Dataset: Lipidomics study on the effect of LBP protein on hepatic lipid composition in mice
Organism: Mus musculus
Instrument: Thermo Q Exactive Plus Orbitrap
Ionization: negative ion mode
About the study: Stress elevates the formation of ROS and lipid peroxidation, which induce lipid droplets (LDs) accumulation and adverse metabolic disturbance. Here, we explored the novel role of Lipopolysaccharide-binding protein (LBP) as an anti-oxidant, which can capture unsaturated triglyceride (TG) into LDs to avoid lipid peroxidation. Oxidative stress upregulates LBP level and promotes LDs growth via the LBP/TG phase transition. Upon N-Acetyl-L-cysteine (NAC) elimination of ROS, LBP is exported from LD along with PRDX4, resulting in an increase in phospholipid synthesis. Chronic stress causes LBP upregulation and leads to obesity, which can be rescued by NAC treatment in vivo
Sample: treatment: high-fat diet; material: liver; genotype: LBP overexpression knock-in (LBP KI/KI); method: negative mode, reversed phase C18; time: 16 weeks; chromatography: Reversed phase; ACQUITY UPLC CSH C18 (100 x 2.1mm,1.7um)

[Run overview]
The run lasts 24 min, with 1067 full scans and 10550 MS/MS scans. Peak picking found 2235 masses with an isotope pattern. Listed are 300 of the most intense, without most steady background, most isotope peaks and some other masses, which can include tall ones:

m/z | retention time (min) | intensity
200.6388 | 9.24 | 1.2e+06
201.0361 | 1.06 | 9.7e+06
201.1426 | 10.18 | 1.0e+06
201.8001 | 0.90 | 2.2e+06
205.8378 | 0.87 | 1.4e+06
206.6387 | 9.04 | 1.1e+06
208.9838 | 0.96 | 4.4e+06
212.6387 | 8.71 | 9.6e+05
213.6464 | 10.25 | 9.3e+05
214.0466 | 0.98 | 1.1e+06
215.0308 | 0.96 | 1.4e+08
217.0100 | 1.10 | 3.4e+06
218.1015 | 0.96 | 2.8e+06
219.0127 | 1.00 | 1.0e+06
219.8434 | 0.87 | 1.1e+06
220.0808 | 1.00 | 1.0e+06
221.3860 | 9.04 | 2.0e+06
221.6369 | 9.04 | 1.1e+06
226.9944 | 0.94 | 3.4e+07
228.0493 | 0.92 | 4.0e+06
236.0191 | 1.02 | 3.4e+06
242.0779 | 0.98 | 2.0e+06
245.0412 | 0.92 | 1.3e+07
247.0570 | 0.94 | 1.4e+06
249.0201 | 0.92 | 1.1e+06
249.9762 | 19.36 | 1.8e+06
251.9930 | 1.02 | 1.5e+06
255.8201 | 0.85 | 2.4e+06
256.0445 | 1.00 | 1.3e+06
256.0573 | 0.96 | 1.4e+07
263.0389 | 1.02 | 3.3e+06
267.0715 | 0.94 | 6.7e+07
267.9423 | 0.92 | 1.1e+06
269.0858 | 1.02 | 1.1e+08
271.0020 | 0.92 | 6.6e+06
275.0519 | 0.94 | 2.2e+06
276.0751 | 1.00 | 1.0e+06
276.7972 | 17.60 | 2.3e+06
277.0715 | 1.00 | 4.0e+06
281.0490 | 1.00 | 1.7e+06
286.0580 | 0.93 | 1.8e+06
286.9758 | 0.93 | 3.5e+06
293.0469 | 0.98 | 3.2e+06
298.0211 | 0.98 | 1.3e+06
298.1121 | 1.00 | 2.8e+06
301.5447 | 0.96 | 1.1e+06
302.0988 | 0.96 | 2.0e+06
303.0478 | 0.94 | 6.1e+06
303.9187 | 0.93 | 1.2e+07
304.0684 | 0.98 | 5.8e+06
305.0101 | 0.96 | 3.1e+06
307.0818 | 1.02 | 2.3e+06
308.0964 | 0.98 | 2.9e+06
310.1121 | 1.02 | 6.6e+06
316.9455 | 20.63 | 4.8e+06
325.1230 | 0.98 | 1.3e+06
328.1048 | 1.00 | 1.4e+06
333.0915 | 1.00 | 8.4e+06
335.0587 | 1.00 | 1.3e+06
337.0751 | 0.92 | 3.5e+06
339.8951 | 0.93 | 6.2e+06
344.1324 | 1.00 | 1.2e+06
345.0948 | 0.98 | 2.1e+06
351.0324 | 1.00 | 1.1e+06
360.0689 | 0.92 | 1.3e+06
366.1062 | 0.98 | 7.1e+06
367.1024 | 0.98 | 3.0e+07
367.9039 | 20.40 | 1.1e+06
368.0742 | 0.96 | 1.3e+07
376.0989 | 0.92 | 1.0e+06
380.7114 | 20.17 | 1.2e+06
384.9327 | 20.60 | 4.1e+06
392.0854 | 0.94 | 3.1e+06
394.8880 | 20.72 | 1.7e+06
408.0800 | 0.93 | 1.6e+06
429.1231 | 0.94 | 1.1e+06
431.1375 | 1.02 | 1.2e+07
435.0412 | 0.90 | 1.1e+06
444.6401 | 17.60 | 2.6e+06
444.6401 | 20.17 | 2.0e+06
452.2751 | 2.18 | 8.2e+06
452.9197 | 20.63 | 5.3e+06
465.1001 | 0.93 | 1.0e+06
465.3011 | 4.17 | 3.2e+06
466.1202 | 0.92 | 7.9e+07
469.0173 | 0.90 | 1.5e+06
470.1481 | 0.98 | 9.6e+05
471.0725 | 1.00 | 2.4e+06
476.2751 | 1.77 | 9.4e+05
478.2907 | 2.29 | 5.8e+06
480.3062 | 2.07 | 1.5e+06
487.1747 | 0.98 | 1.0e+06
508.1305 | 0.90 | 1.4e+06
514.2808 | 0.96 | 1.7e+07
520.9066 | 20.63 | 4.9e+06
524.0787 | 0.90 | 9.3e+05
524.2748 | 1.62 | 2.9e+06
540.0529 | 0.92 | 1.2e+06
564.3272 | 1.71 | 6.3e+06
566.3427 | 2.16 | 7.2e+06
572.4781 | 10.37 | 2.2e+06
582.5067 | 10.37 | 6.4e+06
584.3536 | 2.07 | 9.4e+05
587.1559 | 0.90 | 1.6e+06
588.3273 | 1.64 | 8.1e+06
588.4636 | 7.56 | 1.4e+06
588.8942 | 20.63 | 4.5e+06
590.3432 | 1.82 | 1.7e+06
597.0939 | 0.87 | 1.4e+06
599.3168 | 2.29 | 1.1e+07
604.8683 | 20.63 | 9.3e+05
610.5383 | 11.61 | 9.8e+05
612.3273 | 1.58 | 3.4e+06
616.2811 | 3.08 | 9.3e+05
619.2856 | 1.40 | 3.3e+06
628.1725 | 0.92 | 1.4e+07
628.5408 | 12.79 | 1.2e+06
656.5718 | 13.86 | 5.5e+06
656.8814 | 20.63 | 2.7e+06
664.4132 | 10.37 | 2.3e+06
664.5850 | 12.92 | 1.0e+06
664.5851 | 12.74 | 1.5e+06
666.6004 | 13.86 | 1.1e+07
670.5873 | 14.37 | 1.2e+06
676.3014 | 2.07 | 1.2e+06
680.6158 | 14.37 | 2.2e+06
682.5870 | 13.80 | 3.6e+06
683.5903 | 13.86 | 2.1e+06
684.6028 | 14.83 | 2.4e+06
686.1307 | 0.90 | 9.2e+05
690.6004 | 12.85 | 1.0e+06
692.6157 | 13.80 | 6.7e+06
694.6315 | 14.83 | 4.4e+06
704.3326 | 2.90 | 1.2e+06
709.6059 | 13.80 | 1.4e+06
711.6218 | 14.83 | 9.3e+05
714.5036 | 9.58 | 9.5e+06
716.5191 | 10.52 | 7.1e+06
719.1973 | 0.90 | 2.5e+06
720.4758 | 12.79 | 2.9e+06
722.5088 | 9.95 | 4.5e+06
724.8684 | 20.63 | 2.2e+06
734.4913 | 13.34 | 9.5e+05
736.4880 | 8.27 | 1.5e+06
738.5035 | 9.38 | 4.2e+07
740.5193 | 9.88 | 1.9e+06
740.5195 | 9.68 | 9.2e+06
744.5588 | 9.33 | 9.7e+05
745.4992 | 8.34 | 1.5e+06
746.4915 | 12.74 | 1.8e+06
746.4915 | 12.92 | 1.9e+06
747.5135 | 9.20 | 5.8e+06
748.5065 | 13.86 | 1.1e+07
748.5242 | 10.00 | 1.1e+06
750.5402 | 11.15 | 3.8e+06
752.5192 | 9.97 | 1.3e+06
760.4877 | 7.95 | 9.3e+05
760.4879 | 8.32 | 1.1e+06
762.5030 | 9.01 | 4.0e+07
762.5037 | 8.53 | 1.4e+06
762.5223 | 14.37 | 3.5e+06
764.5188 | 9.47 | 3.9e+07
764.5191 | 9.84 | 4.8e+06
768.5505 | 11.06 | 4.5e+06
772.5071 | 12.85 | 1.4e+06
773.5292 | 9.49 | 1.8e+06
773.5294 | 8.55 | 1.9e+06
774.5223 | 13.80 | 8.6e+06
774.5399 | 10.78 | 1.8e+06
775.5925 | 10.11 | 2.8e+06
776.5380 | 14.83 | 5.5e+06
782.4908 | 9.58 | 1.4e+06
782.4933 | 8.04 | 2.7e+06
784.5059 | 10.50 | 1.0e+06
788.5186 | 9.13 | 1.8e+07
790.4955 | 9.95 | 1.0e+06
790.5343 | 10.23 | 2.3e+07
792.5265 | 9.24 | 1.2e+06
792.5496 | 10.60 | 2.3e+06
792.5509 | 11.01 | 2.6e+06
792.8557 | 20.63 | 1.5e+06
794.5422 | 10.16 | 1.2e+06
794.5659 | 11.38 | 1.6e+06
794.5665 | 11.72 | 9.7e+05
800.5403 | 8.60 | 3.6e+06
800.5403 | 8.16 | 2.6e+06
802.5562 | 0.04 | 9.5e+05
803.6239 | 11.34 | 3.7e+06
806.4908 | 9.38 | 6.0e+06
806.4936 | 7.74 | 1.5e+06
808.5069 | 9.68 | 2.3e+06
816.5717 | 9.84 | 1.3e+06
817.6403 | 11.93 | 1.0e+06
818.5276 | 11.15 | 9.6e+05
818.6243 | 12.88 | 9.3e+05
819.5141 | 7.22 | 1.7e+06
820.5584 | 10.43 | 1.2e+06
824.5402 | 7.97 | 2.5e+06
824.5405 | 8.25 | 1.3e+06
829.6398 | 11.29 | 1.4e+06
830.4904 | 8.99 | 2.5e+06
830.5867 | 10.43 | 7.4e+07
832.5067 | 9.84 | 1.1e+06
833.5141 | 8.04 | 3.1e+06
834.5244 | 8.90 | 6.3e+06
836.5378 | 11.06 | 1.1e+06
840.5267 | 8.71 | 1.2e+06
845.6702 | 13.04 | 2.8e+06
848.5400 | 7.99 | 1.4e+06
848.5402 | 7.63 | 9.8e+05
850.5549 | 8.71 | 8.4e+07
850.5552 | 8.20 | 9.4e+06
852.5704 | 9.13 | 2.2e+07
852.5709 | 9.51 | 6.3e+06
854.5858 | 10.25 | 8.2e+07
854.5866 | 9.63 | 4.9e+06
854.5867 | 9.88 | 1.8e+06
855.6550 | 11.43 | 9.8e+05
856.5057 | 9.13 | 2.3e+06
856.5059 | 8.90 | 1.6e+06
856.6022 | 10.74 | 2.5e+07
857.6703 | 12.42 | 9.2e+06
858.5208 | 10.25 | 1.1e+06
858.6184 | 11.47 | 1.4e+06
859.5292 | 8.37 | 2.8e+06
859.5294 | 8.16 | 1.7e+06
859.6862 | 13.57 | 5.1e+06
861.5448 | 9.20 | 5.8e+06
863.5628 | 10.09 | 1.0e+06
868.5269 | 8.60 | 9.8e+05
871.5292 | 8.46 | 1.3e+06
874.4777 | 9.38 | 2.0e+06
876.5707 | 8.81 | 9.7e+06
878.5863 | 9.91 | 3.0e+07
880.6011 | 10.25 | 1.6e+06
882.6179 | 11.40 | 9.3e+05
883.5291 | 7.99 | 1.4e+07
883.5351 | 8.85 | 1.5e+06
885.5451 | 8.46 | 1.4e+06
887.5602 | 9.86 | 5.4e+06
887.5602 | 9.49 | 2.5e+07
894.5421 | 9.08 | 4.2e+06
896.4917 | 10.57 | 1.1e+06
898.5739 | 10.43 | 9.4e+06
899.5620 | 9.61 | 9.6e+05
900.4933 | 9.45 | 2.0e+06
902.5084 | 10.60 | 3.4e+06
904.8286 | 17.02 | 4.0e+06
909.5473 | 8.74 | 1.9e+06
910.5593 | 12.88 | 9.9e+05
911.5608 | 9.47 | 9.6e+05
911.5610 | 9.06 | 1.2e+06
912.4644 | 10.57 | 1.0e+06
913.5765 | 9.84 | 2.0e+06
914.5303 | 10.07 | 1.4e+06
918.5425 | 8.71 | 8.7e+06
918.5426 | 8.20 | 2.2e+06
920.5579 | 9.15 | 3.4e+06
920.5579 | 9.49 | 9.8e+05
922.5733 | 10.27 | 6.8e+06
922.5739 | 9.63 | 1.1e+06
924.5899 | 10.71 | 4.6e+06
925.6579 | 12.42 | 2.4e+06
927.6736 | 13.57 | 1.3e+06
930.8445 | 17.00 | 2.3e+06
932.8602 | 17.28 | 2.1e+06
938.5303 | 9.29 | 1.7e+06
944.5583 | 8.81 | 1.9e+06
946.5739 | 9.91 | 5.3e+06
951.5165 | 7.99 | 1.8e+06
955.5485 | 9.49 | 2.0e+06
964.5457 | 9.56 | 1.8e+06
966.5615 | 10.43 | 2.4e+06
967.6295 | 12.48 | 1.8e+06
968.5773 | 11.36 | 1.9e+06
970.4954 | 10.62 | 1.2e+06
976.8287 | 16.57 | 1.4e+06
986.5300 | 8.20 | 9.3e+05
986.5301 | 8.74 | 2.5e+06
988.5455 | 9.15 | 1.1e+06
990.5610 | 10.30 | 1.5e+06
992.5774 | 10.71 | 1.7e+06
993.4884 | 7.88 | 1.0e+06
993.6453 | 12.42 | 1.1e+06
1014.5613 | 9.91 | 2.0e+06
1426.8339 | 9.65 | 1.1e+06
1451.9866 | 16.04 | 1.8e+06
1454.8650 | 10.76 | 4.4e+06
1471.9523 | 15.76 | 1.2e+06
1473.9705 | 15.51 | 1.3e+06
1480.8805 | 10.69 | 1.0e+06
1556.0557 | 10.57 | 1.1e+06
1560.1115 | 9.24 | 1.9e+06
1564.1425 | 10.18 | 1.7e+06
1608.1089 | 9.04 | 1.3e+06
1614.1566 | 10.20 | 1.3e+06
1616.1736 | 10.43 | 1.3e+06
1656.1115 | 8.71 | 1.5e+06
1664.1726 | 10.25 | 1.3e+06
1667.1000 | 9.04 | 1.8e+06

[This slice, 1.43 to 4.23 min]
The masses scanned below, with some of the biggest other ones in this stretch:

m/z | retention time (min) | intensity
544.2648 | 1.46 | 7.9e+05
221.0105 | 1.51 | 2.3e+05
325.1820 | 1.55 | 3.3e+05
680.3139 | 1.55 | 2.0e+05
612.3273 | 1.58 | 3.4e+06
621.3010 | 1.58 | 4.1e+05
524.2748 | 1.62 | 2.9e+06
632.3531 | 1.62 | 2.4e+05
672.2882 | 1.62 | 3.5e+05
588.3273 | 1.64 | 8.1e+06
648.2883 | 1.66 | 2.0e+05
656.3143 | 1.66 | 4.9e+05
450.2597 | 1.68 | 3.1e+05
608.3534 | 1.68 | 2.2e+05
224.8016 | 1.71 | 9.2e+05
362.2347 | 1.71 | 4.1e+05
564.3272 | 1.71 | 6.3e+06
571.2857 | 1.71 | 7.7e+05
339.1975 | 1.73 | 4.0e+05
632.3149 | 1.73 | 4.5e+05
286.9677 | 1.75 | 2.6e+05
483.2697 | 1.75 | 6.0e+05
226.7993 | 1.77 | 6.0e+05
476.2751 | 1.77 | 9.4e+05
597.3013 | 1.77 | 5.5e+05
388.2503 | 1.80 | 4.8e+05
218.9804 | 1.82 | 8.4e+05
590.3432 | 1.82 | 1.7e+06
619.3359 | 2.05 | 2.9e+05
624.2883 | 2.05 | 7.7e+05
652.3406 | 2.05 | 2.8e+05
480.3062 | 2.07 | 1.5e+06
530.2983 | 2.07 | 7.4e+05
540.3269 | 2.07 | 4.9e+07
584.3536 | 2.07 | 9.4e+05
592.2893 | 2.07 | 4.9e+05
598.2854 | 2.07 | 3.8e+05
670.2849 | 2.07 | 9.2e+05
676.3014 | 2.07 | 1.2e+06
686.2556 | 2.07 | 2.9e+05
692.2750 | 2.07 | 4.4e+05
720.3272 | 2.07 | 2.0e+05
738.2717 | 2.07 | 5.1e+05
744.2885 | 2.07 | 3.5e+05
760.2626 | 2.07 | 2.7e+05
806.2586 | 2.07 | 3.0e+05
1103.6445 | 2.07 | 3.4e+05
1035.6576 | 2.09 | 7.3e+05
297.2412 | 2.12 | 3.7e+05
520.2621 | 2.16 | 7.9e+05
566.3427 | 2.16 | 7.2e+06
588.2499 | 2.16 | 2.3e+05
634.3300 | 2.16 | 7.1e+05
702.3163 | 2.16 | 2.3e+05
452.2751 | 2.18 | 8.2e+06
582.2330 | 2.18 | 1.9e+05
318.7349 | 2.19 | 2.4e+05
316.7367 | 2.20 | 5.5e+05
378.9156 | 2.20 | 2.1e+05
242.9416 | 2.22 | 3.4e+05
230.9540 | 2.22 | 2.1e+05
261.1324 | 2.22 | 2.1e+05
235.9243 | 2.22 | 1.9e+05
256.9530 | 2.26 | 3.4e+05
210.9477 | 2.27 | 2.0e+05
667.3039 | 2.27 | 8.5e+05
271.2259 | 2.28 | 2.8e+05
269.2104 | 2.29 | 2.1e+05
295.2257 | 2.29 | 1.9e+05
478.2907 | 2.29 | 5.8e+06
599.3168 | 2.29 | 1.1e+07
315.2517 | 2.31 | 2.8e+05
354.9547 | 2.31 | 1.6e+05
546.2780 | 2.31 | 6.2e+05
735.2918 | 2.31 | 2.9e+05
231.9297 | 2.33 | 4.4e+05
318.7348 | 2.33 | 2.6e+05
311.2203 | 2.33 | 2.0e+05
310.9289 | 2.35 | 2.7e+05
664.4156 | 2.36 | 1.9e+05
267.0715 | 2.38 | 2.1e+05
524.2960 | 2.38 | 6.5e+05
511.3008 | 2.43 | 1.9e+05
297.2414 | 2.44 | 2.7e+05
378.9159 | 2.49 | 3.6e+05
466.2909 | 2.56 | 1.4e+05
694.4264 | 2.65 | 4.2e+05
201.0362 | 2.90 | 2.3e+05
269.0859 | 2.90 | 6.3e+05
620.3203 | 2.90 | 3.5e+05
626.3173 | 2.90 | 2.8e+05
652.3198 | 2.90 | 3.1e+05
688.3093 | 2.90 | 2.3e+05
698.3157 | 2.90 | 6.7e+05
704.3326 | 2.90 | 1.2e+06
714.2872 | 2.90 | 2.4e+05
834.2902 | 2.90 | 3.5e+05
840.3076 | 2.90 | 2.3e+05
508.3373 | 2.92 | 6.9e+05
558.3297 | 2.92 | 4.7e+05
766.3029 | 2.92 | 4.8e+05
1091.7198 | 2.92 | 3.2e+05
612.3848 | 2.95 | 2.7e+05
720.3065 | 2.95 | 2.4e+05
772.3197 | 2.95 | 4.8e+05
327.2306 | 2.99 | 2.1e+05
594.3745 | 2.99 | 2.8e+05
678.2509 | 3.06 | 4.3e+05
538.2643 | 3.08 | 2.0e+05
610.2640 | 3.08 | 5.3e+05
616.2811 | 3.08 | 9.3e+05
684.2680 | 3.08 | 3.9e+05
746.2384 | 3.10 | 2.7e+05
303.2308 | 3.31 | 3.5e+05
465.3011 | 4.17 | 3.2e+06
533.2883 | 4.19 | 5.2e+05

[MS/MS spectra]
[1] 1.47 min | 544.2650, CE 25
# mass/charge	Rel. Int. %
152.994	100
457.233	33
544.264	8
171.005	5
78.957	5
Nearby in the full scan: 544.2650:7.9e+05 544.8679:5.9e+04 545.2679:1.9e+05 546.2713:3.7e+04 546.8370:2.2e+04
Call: A weak lead: LPS 20:4, C26H44NO9P, [M-H]-.
Annotated peaks: 544.264 C26H43NO9P- precursor | 457.233 C23H38O7P- (C3H5NO2 lost) | 171.005 C3H8O6P- | 152.994 C3H6O5P-

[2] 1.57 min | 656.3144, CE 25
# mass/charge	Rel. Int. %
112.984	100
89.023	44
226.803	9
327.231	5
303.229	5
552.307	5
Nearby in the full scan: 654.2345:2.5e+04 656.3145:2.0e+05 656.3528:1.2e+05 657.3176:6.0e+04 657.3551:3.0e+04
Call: Ion formula C30H52NNaO11P-; adduct and structure open. This ion alone may not settle the call.
Annotated peaks: 552.307 C29H47NO7P- | 327.231 C22H31O2- | 112.984 C2H2NaO4-

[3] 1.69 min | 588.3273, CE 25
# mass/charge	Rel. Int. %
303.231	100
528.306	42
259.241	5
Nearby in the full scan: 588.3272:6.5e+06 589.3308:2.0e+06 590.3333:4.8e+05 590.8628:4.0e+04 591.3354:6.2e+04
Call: Fragments are those of a lysophosphatidylcholine. Mass fits LPC 20:4, C28H50NO7P, as [M+HCOO]-.
Annotated peaks: 528.306 C27H47NO7P- (C2H4O2 lost) | 303.231 C20H31O2- | 259.241 C19H31-

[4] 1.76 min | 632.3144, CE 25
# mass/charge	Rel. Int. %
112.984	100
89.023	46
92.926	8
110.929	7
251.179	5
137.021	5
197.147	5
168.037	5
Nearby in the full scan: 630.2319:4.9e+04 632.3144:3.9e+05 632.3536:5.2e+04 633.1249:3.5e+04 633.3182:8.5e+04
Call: Ion formula C28H52NNaO11P-; adduct and structure open. This ion alone may not settle the call.
Annotated peaks: 251.179 C19H23- | 137.021 C5H6NaO3- | 112.984 C2H2NaO4- | 89.023 C3H5O3-

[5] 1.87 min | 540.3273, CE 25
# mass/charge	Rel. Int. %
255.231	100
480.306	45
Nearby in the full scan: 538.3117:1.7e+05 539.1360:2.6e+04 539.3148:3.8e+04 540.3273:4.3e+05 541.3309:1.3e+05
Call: A weak lead: LPC 16:0, C24H50NO7P, [M+HCOO]-.
Annotated peaks: 480.306 C23H47NO7P- (C2H4O2 lost) | 255.231 C16H31O2-

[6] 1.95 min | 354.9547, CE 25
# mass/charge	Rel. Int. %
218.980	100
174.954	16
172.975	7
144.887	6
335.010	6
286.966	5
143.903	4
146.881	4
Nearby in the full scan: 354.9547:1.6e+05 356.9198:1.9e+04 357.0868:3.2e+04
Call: Reads as inorganic or metal-containing ion.

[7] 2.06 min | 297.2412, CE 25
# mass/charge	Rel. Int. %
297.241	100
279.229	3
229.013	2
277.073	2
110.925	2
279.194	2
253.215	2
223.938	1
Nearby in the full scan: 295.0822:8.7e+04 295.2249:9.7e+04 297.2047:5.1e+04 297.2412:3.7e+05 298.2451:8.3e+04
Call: Best ion formula, uncertain: C18H33O3-. A better scan would help confirm this.

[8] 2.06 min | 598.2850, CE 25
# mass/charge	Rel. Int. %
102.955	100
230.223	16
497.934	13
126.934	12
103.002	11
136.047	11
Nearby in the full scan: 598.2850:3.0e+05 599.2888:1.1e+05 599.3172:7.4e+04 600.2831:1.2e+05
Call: Best ion formula, uncertain: C25H51ClNNaO9P-. This ion alone may not settle the call.
Annotated peaks: 126.934 CHClO3P- | 103.002 C3H3O4- | 102.955 HNaO3P-

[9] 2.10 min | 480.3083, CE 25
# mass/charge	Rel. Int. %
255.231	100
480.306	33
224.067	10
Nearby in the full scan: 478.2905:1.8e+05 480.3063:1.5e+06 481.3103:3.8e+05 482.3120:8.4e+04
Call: This mass peaks at the same time as that of scan 5, whose fragments include this mass, so it may be a piece broken off in the ion source. Going by this scan only: C23H47NO7P-; most likely C23H48NO7P as [M-H]-. No structure assigned.
Annotated peaks: 480.306 C23H47NO7P- precursor | 255.231 C16H31O2- | 224.067 C7H15NO5P-

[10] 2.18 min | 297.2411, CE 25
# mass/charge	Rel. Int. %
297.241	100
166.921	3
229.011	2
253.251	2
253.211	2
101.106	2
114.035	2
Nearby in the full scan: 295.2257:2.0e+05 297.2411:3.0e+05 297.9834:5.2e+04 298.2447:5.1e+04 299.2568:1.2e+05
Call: Best ion formula, uncertain: C18H33O3-. A better scan would help confirm this.

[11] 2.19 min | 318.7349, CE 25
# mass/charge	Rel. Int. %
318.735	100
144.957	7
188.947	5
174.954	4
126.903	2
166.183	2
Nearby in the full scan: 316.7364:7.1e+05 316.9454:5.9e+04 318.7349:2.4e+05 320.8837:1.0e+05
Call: Reads as inorganic or metal-containing ion.

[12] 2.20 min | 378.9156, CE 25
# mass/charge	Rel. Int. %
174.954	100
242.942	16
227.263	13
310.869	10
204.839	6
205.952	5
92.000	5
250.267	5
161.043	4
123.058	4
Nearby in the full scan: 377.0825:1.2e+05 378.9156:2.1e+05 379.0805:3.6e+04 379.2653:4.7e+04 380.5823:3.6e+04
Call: Reads as inorganic or metal-containing ion.

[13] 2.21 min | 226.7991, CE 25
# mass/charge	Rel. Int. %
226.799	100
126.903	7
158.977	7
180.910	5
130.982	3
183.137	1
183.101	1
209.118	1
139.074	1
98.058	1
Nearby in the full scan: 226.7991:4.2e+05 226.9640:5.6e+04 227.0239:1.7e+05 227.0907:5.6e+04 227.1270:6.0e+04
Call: Reads as inorganic or metal-containing ion. The spectrum may be mixed.

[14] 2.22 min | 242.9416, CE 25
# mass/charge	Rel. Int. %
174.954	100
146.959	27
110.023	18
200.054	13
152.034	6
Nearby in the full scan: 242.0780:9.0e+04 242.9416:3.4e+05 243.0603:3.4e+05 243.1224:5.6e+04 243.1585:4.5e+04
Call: Reads as inorganic or metal-containing ion. The spectrum may be mixed.

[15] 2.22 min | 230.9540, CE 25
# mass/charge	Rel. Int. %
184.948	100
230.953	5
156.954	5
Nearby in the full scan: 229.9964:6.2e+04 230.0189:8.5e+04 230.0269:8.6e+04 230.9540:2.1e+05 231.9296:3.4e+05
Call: Reads as inorganic or metal-containing ion.

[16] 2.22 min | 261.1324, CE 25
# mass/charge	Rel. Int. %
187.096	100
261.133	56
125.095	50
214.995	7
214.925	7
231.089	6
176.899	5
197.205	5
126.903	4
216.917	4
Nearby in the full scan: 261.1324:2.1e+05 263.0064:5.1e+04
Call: Best ion formula, uncertain: C12H21O6-. A better scan would help confirm this.
Annotated peaks: 261.133 C12H21O6- precursor | 187.096 C9H15O4- (C3H6O2 lost) | 125.095 C8H13O-

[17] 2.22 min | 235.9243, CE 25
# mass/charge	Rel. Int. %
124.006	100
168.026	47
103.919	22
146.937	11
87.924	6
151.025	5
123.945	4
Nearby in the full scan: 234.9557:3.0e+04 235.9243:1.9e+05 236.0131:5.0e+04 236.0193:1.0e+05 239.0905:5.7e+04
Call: Reads as inorganic or metal-containing ion. A better scan would help confirm this.

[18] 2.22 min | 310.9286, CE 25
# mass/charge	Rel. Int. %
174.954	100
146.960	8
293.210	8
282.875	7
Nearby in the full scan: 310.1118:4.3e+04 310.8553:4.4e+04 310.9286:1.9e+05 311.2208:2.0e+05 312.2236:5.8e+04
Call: Reads as inorganic or metal-containing ion. The spectrum may be mixed.

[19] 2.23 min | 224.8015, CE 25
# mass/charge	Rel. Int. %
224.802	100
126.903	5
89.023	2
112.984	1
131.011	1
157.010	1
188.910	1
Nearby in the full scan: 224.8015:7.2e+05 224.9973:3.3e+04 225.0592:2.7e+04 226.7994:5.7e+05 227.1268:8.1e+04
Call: Reads as inorganic or metal-containing ion. A better scan would help confirm this.

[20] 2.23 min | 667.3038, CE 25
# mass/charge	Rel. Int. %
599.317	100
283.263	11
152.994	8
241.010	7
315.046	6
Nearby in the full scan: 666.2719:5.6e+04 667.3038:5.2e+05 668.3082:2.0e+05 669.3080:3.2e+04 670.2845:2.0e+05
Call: Probably LPI 18:0, C27H53O12P, as [M-H+HCOONa]-. This ion alone may not settle the call.
Annotated peaks: 599.317 C27H52O12P- (CHNaO2 lost) | 283.263 C18H35O2-

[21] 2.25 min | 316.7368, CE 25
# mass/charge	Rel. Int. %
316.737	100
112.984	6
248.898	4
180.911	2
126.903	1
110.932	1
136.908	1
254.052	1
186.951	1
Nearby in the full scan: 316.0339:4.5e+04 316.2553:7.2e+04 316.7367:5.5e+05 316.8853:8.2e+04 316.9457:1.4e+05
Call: Reads as inorganic or metal-containing ion.

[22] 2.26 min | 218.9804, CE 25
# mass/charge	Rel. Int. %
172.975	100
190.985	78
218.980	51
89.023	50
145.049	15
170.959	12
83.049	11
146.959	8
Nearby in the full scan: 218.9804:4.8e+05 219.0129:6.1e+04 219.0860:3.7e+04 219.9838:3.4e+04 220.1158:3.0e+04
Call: Reads as inorganic or metal-containing ion.

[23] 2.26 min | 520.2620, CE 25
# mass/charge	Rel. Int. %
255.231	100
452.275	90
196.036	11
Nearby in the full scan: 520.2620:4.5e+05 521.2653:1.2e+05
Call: A weak lead: LPE 16:0, C21H44NO7P, [M-H+HCOONa]-. This ion alone may not settle the call.
Annotated peaks: 452.275 C21H43NO7P- (CHNaO2 lost) | 255.231 C16H31O2-

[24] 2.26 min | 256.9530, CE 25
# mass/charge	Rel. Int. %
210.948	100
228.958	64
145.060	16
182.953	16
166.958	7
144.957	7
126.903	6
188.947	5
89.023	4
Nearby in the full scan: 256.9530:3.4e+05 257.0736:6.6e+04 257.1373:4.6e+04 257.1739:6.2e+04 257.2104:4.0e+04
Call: Reads as inorganic or metal-containing ion.

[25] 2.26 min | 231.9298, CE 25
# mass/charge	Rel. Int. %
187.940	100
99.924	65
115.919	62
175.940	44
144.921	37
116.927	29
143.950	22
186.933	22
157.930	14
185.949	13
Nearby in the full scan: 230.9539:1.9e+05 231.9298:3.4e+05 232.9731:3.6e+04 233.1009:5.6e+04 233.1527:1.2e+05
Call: Reads as inorganic or metal-containing ion.

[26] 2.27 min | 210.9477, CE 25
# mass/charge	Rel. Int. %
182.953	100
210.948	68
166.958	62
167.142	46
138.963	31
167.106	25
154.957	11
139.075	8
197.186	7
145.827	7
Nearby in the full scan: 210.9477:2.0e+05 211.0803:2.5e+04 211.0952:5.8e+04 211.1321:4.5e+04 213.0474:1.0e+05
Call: Reads as inorganic or metal-containing ion.

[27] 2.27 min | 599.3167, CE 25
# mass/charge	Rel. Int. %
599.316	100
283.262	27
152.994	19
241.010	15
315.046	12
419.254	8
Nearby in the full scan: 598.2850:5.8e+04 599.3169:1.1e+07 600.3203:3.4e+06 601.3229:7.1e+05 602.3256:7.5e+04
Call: Appears at about the same time as scan 20, and the two masses fit one molecule, C27H53O12P, as [M-H+HCOONa]- there and [M-H]- here. Level 3: LPI 18:0 | C27H53O12P | [M-H]-.
Annotated peaks: 599.316 C27H52O12P- precursor | 419.254 C21H40O6P- | 315.046 C9H16O10P- | 283.262 C18H35O2- | 241.010 C6H10O8P- | 152.994 C3H6O5P-

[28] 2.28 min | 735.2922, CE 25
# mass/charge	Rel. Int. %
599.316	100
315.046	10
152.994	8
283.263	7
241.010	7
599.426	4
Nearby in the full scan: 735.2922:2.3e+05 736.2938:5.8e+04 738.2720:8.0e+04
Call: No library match. Candidate ion formulas, none certain: C28H52N2O18P-, score 0.20.

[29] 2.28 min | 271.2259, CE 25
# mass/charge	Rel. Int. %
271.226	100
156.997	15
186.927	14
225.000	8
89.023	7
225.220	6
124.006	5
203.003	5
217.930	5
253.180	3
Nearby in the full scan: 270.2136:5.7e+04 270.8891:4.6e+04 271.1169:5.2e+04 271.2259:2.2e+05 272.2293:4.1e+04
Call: Ion formula C16H31O3-; adduct and structure open. A better scan would help confirm this.

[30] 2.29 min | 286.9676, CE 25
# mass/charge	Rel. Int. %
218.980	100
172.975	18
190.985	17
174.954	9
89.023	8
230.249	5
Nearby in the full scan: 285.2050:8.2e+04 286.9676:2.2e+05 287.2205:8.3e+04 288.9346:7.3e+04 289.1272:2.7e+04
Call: Reads as inorganic or metal-containing ion.

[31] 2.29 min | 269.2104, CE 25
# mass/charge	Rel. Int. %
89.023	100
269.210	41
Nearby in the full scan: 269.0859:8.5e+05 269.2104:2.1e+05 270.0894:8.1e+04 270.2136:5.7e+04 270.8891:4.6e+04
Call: Ion formula C16H29O3-; adduct and structure open. A better scan would help confirm this. Much of the strong signal is not assigned to this ion. The spectrum may be mixed.

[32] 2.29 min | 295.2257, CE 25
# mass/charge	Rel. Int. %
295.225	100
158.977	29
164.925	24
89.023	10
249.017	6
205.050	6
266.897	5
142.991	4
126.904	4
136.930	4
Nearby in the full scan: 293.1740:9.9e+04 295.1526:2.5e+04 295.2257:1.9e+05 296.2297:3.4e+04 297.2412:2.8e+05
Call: Ion formula C18H31O3-; adduct and structure open. A better scan would help confirm this.

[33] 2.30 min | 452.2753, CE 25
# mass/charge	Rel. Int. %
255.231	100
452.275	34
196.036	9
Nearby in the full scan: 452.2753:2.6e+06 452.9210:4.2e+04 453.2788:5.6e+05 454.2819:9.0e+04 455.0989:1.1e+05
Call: Elutes with scan 23, and the two masses fit one molecule, C21H44NO7P, as [M-H+HCOONa]- there and [M-H]- here. Probably LPE 16:0, C21H44NO7P, as [M-H]-.
Annotated peaks: 452.275 C21H43NO7P- precursor | 255.231 C16H31O2- | 196.036 C5H11NO5P-

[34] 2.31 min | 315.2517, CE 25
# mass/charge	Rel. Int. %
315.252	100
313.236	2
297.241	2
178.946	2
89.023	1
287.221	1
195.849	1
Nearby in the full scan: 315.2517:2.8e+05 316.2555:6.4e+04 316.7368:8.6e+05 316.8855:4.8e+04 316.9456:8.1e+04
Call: C18H35O4-; most likely C18H36O4 as [M-H]-. No structure assigned.

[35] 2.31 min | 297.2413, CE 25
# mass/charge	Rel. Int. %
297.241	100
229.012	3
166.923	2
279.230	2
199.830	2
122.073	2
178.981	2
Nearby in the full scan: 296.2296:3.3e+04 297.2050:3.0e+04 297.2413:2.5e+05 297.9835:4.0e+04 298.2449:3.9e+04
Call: Ion formula C18H33O3-; adduct and structure open. A better scan would help confirm this.

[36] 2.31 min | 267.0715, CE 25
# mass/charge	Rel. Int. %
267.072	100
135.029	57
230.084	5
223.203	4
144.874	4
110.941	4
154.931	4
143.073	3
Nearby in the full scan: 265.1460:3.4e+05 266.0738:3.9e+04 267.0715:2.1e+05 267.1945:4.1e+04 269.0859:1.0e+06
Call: [M-H]- of C10H12N4O5, probably Inosine, O=c1nc[nH]c2c1ncn2C1OC(CO)C(O)C1O.
Chance of each structure for C10H12N4O5 [M-H]-: Inosine, O=c1nc[nH]c2c1ncn2C1OC(CO)C(O)C1O: 0.90 | not listed: 0.10

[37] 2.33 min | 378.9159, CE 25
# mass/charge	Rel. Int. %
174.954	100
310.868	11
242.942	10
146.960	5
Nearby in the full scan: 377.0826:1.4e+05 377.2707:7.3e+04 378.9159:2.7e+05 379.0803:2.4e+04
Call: Reads as inorganic or metal-containing ion.

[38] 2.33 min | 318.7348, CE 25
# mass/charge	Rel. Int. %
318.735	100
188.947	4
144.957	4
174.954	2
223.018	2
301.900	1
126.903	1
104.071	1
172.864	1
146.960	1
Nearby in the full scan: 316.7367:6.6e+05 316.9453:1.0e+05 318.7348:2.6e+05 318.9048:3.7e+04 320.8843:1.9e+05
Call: Reads as inorganic or metal-containing ion.

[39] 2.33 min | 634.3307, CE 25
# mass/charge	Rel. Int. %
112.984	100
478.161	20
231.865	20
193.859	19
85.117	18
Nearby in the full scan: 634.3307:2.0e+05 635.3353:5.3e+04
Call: Best ion formula, uncertain: C30H53NO11P-. This ion alone may not settle the call. Much of the strong signal is not assigned to this ion.

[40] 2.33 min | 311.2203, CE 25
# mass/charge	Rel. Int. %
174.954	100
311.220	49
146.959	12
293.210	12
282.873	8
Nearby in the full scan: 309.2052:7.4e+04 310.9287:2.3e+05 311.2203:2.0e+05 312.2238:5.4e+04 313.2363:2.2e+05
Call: Best ion formula, uncertain: C18H31O4-. Much of the strong signal is not assigned to this ion. The spectrum may be mixed.

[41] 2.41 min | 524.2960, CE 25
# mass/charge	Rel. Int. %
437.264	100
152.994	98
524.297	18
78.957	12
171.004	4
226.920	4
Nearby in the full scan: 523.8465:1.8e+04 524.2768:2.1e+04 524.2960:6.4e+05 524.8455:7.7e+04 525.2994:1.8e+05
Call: Ion formula C24H47NO9P-; adduct and structure open.
Annotated peaks: 524.297 C24H47NO9P- precursor | 437.264 C21H42O7P- (C3H5NO2 lost) | 171.004 C3H8O6P- | 152.994 C3H6O5P-

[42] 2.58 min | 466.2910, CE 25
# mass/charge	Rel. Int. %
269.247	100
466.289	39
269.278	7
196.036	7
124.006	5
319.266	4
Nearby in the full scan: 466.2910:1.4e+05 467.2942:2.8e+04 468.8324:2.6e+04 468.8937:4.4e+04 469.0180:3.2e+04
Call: Lipid: LPE 17:0 (C22H46NO7P, [M-H]-).
Annotated peaks: 466.289 C22H45NO7P- precursor | 269.247 C17H33O2- | 196.036 C5H11NO5P-

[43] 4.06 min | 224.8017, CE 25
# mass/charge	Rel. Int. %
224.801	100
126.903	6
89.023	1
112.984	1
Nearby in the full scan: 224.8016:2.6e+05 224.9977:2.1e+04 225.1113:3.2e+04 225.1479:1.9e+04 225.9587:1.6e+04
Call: Reads as inorganic or metal-containing ion. A better scan would help confirm this.

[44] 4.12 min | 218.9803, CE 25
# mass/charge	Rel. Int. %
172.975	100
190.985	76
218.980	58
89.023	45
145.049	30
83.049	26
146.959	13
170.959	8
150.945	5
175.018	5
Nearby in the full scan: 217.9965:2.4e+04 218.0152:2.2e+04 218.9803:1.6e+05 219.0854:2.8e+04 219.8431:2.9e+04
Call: Reads as inorganic or metal-containing ion.

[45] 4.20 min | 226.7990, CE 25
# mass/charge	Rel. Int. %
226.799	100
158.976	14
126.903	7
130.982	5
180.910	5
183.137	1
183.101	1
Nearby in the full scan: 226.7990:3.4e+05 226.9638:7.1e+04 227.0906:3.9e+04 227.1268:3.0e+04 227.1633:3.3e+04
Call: Reads as inorganic or metal-containing ion.

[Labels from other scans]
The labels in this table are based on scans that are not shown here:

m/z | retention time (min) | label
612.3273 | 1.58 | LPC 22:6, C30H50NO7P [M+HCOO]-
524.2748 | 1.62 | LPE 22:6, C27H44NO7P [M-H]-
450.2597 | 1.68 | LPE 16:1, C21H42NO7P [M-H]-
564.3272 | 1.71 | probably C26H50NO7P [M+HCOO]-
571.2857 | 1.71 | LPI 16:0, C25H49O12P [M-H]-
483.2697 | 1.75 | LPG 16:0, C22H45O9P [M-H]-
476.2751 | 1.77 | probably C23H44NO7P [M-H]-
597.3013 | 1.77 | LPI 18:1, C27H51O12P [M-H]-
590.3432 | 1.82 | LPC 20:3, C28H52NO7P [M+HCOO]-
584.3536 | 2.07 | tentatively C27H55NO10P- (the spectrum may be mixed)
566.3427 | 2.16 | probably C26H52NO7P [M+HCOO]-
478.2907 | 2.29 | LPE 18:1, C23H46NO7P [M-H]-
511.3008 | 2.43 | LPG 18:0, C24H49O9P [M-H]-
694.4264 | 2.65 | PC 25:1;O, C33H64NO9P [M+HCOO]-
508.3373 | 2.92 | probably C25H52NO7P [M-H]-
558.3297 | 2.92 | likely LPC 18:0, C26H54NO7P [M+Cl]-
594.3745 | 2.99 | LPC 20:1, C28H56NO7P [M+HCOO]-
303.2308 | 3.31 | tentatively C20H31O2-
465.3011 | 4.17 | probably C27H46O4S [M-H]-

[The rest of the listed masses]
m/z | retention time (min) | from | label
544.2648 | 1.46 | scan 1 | tentatively LPS 20:4, C26H44NO9P [M-H]-
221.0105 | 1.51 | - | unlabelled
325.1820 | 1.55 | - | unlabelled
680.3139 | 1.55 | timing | probably [M+HCOO+HCOONa]- of the molecule that gives 612.3273 (LPC 22:6)
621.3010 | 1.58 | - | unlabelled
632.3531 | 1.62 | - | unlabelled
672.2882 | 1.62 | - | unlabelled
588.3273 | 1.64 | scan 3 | LPC 20:4, C28H50NO7P [M+HCOO]-
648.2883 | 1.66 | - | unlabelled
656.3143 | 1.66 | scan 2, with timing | probably [M+HCOO+HCOONa]- of the molecule that gives 588.3273 (LPC 20:4)
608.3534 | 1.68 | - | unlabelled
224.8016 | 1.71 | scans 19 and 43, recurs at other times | probably an inorganic or metal-containing ion (perhaps background, or a peak's tail)
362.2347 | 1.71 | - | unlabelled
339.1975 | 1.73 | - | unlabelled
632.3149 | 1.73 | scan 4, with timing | probably [M+HCOO+HCOONa]- of the molecule that gives 564.3272 (C26H50NO7P)
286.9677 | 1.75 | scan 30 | probably an inorganic or metal-containing ion
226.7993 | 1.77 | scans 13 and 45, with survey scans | probably an isotope peak of 224.8016
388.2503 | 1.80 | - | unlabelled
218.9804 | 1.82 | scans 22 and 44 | probably an inorganic or metal-containing ion
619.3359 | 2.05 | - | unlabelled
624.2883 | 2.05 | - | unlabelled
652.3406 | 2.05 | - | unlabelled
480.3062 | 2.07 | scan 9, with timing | C23H47NO7P-, probably an in-source fragment of the molecule that gives 540.3269 (tentatively LPC 16:0)
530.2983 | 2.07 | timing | probably [M+Cl]- of the molecule that gives 540.3269 (tentatively LPC 16:0)
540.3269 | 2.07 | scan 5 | tentatively LPC 16:0, C24H50NO7P [M+HCOO]-
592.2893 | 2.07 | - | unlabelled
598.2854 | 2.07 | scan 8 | tentatively C25H51ClNNaO9P-
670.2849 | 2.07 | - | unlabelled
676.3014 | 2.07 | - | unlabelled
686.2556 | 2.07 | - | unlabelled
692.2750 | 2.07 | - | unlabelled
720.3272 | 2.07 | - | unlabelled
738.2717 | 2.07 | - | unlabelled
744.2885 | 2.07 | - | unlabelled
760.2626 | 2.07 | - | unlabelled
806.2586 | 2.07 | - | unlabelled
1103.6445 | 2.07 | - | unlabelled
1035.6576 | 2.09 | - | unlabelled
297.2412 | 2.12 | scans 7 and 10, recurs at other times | tentatively C18H33O3- (perhaps background, or a peak's tail)
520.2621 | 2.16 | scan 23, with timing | probably [M-H+HCOONa]- of the molecule that gives 452.2751 (likely LPE 16:0)
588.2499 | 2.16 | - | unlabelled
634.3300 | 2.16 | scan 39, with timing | tentatively C30H53NO11P- (the spectrum may be mixed), though it may just be [M+HCOO+HCOONa]- of the molecule that gives 566.3427 (C26H52NO7P)
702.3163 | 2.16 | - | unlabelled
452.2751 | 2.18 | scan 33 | likely LPE 16:0, C21H44NO7P [M-H]-
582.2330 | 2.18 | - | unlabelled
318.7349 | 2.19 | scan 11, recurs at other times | probably an inorganic or metal-containing ion (perhaps background, or a peak's tail)
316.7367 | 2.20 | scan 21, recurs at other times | probably an inorganic or metal-containing ion (perhaps background, or a peak's tail)
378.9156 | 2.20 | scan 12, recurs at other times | probably an inorganic or metal-containing ion (perhaps background, or a peak's tail)
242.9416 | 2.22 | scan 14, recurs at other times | probably an inorganic or metal-containing ion (perhaps background, or a peak's tail)
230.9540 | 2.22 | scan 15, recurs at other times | probably an inorganic or metal-containing ion (perhaps background, or a peak's tail)
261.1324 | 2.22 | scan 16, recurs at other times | tentatively C12H21O6- (perhaps background, or a peak's tail)
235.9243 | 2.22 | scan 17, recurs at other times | probably an inorganic or metal-containing ion (perhaps background, or a peak's tail)
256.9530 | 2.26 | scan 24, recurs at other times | probably an inorganic or metal-containing ion (perhaps background, or a peak's tail)
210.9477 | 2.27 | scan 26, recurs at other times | probably an inorganic or metal-containing ion (perhaps background, or a peak's tail)
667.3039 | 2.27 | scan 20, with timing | probably [M-H+HCOONa]- of the molecule that gives 599.3168 (LPI 18:0)
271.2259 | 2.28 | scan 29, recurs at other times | probably C16H31O3- (perhaps background, or a peak's tail)
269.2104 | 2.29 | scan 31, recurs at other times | probably C16H29O3- (the spectrum may be mixed) (perhaps background, or a peak's tail)
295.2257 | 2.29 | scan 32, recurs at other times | probably C18H31O3- (perhaps background, or a peak's tail)
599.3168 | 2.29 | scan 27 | LPI 18:0, C27H53O12P [M-H]-
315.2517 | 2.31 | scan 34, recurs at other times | probably C18H36O4 [M-H]- (perhaps background, or a peak's tail)
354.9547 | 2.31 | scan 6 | probably an inorganic or metal-containing ion
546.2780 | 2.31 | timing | probably [M-H+HCOONa]- of the molecule that gives 478.2907 (LPE 18:1)
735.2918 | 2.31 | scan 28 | unlabelled
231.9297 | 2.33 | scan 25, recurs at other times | probably an inorganic or metal-containing ion (perhaps background, or a peak's tail)
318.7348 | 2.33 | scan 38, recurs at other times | probably an inorganic or metal-containing ion (perhaps background, or a peak's tail)
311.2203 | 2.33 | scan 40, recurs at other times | tentatively C18H31O4- (the spectrum may be mixed) (perhaps background, or a peak's tail)
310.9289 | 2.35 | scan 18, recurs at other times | probably an inorganic or metal-containing ion (perhaps background, or a peak's tail)
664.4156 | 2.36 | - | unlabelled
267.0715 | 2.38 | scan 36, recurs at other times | likely Inosine, C10H12N4O5 [M-H]- (perhaps background, or a peak's tail)
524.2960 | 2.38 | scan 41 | C24H47NO9P-
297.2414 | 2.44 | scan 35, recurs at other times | probably C18H33O3- (perhaps background, or a peak's tail)
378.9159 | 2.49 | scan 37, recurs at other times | probably an inorganic or metal-containing ion (perhaps background, or a peak's tail)
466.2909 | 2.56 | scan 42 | LPE 17:0, C22H46NO7P [M-H]-
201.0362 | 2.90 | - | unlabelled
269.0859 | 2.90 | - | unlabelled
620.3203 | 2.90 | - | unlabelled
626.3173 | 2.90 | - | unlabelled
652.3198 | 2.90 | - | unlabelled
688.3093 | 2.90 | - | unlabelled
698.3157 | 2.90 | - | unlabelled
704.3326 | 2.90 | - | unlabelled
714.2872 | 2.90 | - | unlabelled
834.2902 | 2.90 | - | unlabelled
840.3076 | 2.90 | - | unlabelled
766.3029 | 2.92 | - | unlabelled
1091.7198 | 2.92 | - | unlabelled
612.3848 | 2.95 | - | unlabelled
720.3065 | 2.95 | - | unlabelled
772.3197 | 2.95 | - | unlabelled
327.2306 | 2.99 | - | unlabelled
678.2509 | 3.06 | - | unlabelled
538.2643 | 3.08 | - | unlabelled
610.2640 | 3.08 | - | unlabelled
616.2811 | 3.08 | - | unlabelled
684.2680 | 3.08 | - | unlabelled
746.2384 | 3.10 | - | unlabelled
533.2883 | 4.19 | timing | probably [M-H+HCOONa]- of the molecule that gives 465.3011 (C27H46O4S)

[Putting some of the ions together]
- At 1.58 min, 2 masses probably come from one molecule, LPC 22:6 (C30H50NO7P): 612.3273 [M+HCOO]- and 680.3139 [M+HCOO+HCOONa]-.
- At 1.64 min, 2 masses probably come from one molecule, LPC 20:4 (C28H50NO7P): 588.3273 [M+HCOO]- and 656.3143 [M+HCOO+HCOONa]-.
- At 1.71 min, 2 masses probably come from one molecule, C26H50NO7P: 564.3272 [M+HCOO]- and 632.3149 [M+HCOO+HCOONa]-.
- At 2.07 min, 3 masses probably come from one molecule, tentatively LPC 16:0 (C24H50NO7P): 540.3269 [M+HCOO]-, 530.2983 [M+Cl]- and 480.3062 fragment.
- At 2.18 min, 2 masses probably come from one molecule, likely LPE 16:0 (C21H44NO7P): 452.2751 [M-H]- and 520.2621 [M-H+HCOONa]-.
- At 2.29 min, 2 masses probably come from one molecule, LPI 18:0 (C27H53O12P): 599.3168 [M-H]- and 667.3039 [M-H+HCOONa]-.
- At 2.29 min, 2 masses probably come from one molecule, LPE 18:1 (C23H46NO7P): 478.2907 [M-H]- and 546.2780 [M-H+HCOONa]-.
- At 4.17 min, 2 masses probably come from one molecule, C27H46O4S: 465.3011 [M-H]- and 533.2883 [M-H+HCOONa]-.